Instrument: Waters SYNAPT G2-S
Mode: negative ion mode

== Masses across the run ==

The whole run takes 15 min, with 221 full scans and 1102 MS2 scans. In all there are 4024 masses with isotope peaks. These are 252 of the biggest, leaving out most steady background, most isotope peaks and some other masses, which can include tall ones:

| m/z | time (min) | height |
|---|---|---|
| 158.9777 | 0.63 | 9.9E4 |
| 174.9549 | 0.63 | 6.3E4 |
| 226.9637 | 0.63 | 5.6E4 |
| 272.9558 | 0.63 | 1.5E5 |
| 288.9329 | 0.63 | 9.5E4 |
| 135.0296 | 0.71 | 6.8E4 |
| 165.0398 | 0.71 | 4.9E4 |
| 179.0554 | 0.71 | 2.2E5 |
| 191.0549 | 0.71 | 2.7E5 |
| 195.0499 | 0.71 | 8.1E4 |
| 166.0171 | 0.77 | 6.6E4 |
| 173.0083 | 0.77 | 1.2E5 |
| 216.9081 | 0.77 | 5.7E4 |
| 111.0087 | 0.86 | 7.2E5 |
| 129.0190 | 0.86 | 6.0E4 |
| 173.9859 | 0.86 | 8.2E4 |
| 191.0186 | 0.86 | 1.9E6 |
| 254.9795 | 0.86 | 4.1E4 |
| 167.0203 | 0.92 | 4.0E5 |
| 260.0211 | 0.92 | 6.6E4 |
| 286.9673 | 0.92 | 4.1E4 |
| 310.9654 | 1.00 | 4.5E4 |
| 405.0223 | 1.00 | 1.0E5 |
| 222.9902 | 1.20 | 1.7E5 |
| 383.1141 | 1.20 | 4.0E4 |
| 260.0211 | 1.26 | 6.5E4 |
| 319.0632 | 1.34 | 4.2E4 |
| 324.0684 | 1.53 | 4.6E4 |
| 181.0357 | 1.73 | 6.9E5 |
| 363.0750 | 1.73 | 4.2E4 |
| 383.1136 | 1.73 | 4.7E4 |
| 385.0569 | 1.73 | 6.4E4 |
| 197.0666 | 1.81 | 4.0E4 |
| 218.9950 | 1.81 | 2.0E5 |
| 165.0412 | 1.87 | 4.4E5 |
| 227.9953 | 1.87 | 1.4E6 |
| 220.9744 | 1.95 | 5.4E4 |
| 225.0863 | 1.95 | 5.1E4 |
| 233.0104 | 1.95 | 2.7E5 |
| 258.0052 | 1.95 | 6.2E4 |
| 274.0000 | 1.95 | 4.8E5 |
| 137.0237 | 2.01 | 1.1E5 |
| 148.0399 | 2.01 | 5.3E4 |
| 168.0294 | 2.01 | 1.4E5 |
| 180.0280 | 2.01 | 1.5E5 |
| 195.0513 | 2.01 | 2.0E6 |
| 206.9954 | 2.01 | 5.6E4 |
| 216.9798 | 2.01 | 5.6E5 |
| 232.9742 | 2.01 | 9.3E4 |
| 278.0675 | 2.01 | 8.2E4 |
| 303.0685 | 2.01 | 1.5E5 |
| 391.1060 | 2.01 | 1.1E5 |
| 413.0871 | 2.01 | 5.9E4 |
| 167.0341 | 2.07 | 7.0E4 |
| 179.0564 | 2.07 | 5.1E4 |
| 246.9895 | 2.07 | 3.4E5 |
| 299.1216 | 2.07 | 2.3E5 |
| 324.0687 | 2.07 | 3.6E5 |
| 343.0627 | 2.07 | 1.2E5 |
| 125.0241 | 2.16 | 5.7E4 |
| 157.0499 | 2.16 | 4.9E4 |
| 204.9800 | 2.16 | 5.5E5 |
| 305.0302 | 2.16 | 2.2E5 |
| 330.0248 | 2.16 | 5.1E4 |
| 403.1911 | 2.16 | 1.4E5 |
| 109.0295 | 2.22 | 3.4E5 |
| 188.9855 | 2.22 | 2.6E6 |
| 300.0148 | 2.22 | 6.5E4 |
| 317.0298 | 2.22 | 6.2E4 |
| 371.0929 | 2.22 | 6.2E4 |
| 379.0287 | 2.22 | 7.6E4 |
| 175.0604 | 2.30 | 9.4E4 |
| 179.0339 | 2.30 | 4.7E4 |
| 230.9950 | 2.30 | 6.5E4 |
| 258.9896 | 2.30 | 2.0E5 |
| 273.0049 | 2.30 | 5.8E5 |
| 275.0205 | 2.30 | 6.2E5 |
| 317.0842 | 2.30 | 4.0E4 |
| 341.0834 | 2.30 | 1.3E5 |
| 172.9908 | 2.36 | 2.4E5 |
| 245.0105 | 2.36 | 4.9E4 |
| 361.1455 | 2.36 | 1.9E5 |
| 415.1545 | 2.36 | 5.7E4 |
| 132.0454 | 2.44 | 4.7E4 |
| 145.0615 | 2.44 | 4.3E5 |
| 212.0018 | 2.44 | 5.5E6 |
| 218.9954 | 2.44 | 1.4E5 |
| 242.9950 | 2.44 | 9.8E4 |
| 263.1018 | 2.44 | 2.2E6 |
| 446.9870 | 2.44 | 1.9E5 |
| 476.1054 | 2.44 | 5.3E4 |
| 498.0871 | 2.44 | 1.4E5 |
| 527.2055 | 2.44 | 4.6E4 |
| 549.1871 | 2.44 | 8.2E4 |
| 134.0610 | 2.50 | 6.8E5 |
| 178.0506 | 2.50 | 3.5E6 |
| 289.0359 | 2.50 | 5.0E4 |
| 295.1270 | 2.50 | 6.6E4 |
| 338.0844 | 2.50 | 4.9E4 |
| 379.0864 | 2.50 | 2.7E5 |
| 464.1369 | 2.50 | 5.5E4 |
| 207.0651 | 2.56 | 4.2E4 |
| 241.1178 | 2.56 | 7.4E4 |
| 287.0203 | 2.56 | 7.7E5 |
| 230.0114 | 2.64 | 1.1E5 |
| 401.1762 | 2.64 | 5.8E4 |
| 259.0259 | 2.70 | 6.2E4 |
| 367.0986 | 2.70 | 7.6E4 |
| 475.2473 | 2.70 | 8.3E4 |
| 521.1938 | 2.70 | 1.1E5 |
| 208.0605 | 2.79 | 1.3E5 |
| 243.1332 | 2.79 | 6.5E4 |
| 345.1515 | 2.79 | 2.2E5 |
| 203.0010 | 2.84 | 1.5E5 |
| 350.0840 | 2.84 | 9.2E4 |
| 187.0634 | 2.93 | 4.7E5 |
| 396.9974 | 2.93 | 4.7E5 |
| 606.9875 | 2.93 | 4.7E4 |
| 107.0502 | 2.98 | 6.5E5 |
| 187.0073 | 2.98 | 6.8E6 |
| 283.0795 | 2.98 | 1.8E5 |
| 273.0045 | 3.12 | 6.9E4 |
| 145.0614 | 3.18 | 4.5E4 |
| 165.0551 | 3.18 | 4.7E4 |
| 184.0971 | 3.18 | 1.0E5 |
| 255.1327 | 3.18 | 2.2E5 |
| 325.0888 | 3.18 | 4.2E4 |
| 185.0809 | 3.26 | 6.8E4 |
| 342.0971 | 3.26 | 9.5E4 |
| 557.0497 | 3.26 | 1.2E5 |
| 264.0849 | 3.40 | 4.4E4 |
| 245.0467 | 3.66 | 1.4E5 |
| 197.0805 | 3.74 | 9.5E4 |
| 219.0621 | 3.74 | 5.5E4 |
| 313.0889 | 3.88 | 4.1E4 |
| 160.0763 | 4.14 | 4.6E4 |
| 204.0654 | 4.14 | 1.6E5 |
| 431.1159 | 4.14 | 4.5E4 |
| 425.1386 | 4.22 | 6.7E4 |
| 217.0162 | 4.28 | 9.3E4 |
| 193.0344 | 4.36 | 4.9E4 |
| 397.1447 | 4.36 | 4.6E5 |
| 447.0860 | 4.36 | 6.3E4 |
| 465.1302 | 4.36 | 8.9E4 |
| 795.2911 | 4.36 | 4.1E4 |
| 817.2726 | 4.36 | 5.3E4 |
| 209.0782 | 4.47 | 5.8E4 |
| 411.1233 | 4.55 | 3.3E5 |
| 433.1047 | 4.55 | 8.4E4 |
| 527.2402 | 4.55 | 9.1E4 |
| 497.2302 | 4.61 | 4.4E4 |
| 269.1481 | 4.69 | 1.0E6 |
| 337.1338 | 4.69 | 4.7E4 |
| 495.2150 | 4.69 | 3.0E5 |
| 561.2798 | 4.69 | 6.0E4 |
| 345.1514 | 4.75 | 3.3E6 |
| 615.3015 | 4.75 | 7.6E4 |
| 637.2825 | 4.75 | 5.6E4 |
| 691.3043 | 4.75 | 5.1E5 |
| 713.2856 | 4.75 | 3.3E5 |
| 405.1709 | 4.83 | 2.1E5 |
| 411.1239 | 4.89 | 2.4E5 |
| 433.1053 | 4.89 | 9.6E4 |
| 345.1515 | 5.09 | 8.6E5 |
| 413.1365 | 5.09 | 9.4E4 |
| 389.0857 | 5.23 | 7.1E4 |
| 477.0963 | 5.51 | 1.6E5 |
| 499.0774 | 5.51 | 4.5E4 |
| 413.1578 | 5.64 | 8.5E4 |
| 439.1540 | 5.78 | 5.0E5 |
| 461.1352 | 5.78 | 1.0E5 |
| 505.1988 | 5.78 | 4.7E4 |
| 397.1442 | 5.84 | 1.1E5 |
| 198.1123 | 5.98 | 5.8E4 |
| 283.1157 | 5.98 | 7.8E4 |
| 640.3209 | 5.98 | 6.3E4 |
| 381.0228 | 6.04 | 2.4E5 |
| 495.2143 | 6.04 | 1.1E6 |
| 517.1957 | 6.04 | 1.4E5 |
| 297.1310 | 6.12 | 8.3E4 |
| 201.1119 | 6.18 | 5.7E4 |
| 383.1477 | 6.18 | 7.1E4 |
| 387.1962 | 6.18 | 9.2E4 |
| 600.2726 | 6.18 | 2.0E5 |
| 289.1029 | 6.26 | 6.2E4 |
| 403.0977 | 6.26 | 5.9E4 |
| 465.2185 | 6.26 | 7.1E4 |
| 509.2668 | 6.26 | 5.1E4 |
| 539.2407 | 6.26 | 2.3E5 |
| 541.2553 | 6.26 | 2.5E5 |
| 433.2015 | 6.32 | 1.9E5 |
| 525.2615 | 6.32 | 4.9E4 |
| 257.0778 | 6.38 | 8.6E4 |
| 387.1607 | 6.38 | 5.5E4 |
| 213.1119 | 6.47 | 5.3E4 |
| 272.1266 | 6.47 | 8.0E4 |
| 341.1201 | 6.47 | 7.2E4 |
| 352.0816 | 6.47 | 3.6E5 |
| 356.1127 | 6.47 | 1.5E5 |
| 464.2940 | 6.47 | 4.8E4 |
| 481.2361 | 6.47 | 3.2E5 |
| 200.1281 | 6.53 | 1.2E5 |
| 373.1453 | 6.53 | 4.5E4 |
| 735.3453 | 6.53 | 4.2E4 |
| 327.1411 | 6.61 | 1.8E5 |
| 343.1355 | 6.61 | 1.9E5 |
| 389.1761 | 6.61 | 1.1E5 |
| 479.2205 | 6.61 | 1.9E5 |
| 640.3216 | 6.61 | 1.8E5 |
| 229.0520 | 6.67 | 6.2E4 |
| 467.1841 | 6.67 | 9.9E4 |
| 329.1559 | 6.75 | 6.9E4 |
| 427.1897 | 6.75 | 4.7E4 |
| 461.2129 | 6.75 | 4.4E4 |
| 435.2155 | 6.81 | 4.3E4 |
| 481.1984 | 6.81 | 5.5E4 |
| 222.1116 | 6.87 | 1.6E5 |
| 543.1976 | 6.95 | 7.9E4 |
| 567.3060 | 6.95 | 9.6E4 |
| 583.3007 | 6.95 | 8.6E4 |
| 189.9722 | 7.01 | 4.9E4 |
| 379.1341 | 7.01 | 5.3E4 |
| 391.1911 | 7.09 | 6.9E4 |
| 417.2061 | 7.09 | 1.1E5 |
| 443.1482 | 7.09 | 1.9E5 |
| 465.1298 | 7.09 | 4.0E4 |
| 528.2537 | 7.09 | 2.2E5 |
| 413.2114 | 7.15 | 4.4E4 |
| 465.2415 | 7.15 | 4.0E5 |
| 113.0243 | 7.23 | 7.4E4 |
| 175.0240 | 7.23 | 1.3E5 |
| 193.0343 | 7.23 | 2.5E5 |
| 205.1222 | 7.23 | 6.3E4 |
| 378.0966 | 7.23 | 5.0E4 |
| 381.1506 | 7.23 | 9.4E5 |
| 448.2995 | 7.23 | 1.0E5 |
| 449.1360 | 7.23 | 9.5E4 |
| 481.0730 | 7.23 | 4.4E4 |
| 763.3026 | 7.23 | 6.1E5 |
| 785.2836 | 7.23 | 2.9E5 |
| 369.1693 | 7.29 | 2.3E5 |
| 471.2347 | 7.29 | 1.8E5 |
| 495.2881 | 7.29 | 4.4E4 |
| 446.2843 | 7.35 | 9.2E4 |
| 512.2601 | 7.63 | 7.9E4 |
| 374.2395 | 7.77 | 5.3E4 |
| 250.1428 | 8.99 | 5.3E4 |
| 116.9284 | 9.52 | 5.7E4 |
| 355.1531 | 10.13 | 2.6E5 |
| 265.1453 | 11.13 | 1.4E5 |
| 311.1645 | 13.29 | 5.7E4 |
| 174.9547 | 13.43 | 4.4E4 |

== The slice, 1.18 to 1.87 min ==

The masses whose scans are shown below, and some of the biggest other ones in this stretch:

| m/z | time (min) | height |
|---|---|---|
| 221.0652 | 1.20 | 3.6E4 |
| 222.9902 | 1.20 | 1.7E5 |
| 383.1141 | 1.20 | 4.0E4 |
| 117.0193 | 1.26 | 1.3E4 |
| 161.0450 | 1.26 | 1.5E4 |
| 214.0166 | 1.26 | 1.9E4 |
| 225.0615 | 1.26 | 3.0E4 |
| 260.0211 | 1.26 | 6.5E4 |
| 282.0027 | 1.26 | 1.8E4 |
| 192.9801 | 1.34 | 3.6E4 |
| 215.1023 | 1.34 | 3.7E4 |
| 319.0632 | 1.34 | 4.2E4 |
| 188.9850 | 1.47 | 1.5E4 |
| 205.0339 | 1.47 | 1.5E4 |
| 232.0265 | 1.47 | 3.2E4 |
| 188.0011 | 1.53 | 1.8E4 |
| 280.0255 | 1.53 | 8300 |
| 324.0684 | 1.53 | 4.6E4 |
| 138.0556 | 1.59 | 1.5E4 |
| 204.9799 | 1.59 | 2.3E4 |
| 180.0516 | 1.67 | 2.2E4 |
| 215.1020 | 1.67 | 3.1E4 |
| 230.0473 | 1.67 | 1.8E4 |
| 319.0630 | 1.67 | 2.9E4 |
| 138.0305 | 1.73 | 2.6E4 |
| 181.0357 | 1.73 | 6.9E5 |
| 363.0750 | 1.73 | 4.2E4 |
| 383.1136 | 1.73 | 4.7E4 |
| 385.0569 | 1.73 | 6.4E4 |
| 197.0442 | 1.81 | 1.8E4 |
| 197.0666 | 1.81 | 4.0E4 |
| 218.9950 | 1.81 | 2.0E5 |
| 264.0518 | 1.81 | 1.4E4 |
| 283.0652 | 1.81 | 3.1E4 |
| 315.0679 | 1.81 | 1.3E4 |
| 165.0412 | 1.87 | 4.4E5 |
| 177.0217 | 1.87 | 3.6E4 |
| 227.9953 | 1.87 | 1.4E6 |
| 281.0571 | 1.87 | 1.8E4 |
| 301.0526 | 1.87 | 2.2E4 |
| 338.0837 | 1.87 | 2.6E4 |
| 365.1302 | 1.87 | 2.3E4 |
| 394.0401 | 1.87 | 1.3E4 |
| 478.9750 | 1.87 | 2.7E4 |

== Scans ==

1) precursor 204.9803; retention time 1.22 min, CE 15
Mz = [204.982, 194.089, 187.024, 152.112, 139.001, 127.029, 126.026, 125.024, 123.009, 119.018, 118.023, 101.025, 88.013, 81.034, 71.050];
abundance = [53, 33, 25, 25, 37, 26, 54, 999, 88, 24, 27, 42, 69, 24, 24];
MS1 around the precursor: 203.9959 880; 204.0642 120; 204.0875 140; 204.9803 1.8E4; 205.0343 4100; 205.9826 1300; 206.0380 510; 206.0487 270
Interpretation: Ion C6H5O6S-, likely [M-H]- of C6H6O6S; structure open. Likely class: Organic sulfuric acids and derivatives. A better scan would help confirm this.
Peaks: m/z 204.982 C6H5O6S- precursor; m/z 125.024 C6H5O3- (SO3 lost); m/z 101.025 C4H5O3-

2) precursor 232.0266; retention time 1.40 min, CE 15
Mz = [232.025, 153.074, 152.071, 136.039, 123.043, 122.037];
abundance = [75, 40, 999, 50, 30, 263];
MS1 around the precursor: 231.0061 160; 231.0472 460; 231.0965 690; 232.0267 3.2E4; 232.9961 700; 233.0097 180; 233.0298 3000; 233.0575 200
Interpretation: Ion C8H10NO5S-, likely [M-H]- of C8H11NO5S; structure open. Likely class: Organic sulfuric acids and derivatives.
Ranked candidates for C8H11NO5S [M-H]-: dopamine 4-O-sulfate, NCCc1ccc(OS(=O)(=O)O)c(O)c1: 0.10; dopamine 3-O-sulfate, NCCc1ccc(O)c(OS(=O)(=O)O)c1: 0.08; something else: 0.82
Peaks: m/z 152.071 C8H10NO2- (SO3 lost); m/z 136.039 C7H6NO2- (CH4O3S lost)

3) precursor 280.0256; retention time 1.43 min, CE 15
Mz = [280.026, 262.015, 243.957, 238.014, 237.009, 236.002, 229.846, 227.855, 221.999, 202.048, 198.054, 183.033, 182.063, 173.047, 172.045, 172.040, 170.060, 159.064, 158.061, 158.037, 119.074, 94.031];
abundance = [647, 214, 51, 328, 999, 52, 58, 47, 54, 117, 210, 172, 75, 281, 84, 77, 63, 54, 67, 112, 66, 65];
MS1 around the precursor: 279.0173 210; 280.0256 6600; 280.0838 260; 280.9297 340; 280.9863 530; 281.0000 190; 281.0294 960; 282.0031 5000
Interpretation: Ion formula probably C10H11NNaO5S-. Another ion of the same compound would help confirm this.
Peaks: m/z 280.026 C10H11NNaO5S- precursor; m/z 262.015 C10H9NNaO4S- (H2O lost); m/z 202.048 C9H9NNaO3- (CH2O2S lost); m/z 198.054 C10H9NNaO2- (H2O3S lost); m/z 173.047 C7H9O5-; m/z 172.045 C7H10NO2S-; m/z 170.060 C9H9NNaO-; m/z 94.031 C5H4NO-

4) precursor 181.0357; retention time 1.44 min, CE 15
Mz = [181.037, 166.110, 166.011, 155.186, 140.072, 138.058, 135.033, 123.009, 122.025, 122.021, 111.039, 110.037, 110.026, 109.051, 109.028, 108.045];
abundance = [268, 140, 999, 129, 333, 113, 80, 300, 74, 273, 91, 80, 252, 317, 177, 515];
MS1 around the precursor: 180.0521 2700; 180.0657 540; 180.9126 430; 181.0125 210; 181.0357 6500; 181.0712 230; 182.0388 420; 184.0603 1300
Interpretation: Composition C6H5N4O3-; not identified further. A better scan would help confirm this. Much of the strong signal is not assigned to this ion.

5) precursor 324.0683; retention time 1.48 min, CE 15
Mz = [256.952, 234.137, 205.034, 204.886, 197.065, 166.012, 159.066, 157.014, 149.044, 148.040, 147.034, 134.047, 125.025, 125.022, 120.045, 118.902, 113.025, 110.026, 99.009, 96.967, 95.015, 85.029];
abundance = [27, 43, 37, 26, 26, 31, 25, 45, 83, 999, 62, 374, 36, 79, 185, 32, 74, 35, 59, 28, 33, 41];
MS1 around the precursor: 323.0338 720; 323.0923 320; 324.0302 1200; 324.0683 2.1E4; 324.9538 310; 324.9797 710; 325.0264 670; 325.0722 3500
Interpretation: Candidate ion formulas, none certain: C9H14N3O10-, score 0.18.

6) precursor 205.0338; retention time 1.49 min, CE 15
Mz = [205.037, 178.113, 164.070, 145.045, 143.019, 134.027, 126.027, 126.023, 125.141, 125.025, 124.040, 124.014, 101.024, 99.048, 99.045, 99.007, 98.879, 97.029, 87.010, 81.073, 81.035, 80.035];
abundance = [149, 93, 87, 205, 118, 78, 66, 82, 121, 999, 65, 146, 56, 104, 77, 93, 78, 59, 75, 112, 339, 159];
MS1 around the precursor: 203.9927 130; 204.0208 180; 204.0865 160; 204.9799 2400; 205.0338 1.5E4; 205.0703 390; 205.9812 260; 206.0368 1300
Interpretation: Ion formula probably C7H9O7-. Likely class: Carboxylic acids and derivatives.
Ranked candidates for C7H10O7 [M-H]-: Homocitric acid, O=C(O)CCC(O)(CC(=O)O)C(=O)O: 0.47; 2-methylcitrate, CC(C(=O)O)C(O)(CC(=O)O)C(=O)O: 0.03; something else: 0.50
Peaks: m/z 205.037 C7H9O7- precursor; m/z 125.025 C6H5O3- (CH4O4 lost); m/z 101.024 C4H5O3-; m/z 99.045 C5H7O2-; m/z 99.007 C4H3O3-; m/z 97.029 C5H5O2-; m/z 87.010 C3H3O3-; m/z 81.035 C5H5O-

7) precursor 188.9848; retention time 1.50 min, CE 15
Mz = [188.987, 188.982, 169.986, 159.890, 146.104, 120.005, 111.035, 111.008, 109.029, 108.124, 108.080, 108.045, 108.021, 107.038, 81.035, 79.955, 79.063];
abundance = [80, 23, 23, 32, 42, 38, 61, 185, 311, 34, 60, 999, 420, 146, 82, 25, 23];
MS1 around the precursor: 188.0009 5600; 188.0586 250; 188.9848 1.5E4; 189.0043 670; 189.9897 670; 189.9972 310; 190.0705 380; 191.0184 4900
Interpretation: Ion formula probably C6H5O5S-. A better scan would help confirm this. Much of the strong signal is not assigned to this ion.

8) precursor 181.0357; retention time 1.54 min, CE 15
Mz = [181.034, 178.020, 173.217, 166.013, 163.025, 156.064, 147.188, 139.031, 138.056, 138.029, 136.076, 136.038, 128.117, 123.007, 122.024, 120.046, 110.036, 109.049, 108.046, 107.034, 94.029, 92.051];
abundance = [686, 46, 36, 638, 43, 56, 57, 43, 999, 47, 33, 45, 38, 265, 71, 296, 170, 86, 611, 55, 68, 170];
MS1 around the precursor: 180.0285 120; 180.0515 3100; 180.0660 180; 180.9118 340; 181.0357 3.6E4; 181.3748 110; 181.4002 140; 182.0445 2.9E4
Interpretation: No confident match or formula.

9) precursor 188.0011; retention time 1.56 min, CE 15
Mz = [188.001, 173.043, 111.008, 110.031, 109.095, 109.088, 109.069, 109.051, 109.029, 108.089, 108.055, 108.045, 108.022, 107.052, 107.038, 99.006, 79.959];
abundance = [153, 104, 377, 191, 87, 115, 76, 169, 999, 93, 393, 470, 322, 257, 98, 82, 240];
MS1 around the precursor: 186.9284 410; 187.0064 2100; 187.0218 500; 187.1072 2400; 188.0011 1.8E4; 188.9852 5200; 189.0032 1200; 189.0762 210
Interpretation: Ion C6H6NO4S-, likely [M-H]- of C6H7NO4S; structure open. A better scan would help confirm this.
Peaks: m/z 188.001 C6H6NO4S- precursor; m/z 111.008 C5H3O3- (CH3NOS lost); m/z 109.029 C6H5O2- (HNO2S lost); m/z 108.045 C6H6NO- (SO3 lost)

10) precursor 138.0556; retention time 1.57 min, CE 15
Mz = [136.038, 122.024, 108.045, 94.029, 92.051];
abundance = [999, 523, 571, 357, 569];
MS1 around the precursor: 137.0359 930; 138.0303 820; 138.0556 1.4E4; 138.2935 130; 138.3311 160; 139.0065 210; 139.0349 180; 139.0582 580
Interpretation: Composition C7H8NO2-; not identified further.
Peaks: m/z 122.024 C6H4NO2- (CH4 lost); m/z 108.045 C6H6NO- (CH2O lost); m/z 94.029 C5H4NO- (C2H4O lost); m/z 92.051 C6H6N- (CH2O2 lost)

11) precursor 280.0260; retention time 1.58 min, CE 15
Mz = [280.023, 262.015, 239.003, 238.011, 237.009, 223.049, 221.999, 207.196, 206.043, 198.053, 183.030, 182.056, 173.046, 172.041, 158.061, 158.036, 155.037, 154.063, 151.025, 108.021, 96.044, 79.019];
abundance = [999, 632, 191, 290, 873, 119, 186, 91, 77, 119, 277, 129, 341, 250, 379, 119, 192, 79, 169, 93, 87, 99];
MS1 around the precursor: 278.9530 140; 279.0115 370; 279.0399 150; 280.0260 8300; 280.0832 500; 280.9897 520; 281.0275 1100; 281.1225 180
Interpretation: Losses from the precursor: H2O to 262.015.

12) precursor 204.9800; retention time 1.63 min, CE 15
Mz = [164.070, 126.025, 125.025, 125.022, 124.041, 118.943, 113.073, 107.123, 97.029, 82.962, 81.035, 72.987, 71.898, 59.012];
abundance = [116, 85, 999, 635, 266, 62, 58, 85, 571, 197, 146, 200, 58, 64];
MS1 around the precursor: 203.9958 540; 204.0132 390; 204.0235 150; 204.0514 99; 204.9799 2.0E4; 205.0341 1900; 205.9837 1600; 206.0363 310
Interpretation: Ion C6H5O6S-, likely [M-H]- of C6H6O6S; structure open. A better scan would help confirm this.
Peaks: m/z 125.025 C6H5O3- (SO3 lost); m/z 97.029 C5H5O2-; m/z 81.035 C5H5O-

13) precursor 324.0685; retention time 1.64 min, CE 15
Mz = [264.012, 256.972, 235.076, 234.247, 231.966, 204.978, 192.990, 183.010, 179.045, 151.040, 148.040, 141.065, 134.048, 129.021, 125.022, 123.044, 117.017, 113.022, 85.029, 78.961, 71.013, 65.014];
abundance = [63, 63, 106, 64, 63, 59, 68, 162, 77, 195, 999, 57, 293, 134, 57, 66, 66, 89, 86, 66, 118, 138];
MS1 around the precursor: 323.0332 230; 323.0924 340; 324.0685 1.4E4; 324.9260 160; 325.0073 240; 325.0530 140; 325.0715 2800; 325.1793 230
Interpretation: Not annotated.

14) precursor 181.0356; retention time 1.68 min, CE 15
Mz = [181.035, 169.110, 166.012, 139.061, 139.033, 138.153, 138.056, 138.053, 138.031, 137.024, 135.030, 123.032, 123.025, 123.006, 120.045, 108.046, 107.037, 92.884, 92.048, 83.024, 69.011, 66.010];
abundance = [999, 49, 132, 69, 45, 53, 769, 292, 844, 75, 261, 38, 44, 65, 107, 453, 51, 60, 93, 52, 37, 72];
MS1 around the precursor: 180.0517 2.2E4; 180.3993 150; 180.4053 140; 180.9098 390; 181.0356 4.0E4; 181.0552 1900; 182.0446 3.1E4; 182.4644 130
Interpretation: Losses from the precursor: HNCO to 138.031, CH2O2 to 135.030.

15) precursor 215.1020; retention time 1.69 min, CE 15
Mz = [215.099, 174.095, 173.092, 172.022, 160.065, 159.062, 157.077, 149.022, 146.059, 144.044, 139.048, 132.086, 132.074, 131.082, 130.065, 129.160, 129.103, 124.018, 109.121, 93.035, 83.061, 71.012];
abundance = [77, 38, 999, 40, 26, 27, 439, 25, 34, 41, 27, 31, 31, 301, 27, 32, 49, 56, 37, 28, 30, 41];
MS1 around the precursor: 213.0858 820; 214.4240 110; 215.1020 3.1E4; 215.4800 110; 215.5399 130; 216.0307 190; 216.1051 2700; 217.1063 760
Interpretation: Tentatively 2,5-Bis(acetylamino)pentanoic acid, CC(=O)NCCCC(NC(C)=O)C(=O)O (C9H16N2O4, [M-H]-).
Ranked candidates for C9H16N2O4 [M-H]-: 2,5-Bis(acetylamino)pentanoic acid, CC(=O)NCCCC(NC(C)=O)C(=O)O: 0.58; something else: 0.42
Peaks: m/z 173.092 C7H13N2O3- (C2H2O lost); m/z 131.082 C5H11N2O2- (C4H4O2 lost); m/z 129.103 C6H13N2O- (C3H2O3 lost)

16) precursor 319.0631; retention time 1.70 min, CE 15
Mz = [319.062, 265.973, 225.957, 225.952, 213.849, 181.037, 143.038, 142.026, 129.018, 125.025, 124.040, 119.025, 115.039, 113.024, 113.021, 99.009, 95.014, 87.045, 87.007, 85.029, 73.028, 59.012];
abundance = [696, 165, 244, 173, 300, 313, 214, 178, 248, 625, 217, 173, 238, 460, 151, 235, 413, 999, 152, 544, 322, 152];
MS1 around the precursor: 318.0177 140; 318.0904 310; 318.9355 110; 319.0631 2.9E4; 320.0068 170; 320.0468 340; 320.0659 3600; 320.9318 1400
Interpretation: Not annotated.

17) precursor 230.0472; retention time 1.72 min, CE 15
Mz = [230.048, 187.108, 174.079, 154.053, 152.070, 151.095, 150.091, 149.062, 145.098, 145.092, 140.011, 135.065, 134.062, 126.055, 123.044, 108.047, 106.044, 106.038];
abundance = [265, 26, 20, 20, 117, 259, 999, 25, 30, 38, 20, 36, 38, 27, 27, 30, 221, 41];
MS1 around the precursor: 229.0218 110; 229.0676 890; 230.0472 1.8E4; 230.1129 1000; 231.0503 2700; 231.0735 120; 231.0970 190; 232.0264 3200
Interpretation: Ion C9H12NO4S-, likely [M-H]- of C9H13NO4S; structure open. Likely class: Organic sulfuric acids and derivatives.
Ranked candidates for C9H13NO4S [M-H]-: CN(C)Cc1cccc(OS(=O)(=O)O)c1 (in silico): 0.13; something else: 0.87
Peaks: m/z 230.048 C9H12NO4S- precursor; m/z 152.070 C8H10NO2- (CH2O2S lost); m/z 150.091 C9H12NO- (SO3 lost)

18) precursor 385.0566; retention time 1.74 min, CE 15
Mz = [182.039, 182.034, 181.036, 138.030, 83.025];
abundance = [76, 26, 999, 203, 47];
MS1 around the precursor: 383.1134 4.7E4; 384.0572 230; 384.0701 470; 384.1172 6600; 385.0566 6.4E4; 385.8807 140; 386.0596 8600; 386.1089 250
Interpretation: Candidate ion formulas, none certain: C13H14N4O8P-, score 0.32.

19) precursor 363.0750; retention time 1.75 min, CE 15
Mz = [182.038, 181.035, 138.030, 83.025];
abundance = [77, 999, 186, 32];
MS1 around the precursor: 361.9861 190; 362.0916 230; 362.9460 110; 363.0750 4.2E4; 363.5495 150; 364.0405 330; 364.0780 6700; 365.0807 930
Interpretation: Ion formula probably C15H15N4O5S-.
Peaks: m/z 181.035 C6H5N4O3-; m/z 138.030 C5H4N3O2-

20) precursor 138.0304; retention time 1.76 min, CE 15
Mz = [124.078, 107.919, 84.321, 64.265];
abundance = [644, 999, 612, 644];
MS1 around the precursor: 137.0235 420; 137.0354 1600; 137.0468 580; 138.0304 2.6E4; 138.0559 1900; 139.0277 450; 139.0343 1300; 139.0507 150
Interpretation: Elutes with scan 19, whose fragments include this mass, so it may be a piece broken off in the ion source. From this scan alone: Composition C5H4N3O2-; not identified further. May be an in-source fragment. Much of the strong signal is not assigned to this ion.

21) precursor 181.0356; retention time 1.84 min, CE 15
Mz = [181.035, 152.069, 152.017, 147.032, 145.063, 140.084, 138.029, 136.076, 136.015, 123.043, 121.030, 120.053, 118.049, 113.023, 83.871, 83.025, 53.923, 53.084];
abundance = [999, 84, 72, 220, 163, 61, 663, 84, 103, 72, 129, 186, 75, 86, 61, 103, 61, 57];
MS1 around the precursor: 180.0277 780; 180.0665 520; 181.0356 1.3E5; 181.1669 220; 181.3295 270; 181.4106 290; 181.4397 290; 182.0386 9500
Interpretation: Composition C6H5N4O3-; not identified further. A better scan would help confirm this.

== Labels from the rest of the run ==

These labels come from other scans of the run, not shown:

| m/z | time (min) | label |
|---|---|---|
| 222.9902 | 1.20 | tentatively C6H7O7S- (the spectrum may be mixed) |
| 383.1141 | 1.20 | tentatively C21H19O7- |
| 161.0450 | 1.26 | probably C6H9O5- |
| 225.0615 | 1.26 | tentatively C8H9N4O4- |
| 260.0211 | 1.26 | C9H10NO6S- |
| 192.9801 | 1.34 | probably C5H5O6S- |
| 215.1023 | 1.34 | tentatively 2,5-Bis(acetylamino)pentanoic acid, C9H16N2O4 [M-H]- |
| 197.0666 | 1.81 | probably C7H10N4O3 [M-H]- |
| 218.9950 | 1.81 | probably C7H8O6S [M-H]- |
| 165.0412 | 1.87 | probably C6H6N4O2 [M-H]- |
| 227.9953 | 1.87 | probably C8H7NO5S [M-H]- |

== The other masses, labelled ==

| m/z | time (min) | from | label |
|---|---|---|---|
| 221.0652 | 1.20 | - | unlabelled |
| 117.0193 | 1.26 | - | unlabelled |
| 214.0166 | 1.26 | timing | probably [M-H]- of the molecule that gives 260.0211 (C8H9NO4S) |
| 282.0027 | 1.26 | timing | probably [M-H+HCOONa]- of the molecule that gives 260.0211 (C8H9NO4S) |
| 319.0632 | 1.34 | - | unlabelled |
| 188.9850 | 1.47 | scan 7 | tentatively C6H5O5S- (the spectrum may be mixed) |
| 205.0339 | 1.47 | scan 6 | tentatively C7H9O7- |
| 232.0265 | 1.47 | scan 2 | probably C8H11NO5S [M-H]- |
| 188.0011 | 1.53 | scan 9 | probably C6H7NO4S [M-H]- |
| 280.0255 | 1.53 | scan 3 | tentatively C10H11NNaO5S- |
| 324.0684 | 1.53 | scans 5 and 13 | unlabelled |
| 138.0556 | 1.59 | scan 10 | C7H8NO2- |
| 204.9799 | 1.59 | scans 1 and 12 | probably C6H6O6S [M-H]- |
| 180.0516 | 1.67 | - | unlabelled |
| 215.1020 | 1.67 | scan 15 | tentatively 2,5-Bis(acetylamino)pentanoic acid, C9H16N2O4 [M-H]- |
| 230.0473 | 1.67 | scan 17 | probably C9H13NO4S [M-H]- |
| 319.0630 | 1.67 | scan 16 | unlabelled |
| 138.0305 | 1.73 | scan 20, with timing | C5H4N3O2-, probably an in-source fragment of the molecule that gives 363.0750 (tentatively C15H15N4O5S-) |
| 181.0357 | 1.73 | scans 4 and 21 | probably C6H5N4O3- (the spectrum may be mixed) |
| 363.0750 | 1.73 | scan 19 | tentatively C15H15N4O5S- |
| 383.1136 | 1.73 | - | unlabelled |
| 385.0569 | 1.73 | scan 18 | unlabelled |
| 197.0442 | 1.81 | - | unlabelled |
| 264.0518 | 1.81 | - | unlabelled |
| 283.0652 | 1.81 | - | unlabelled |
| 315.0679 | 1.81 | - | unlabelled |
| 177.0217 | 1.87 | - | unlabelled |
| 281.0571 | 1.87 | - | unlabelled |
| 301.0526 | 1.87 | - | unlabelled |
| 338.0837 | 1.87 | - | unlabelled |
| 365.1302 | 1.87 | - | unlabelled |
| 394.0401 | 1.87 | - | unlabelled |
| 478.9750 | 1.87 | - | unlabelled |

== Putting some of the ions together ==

- At 1.26 min, 3 masses probably come from one molecule, C8H9NO4S: 260.0211 [M+HCOO]-, 214.0166 [M-H]- and 282.0027 [M-H+HCOONa]-.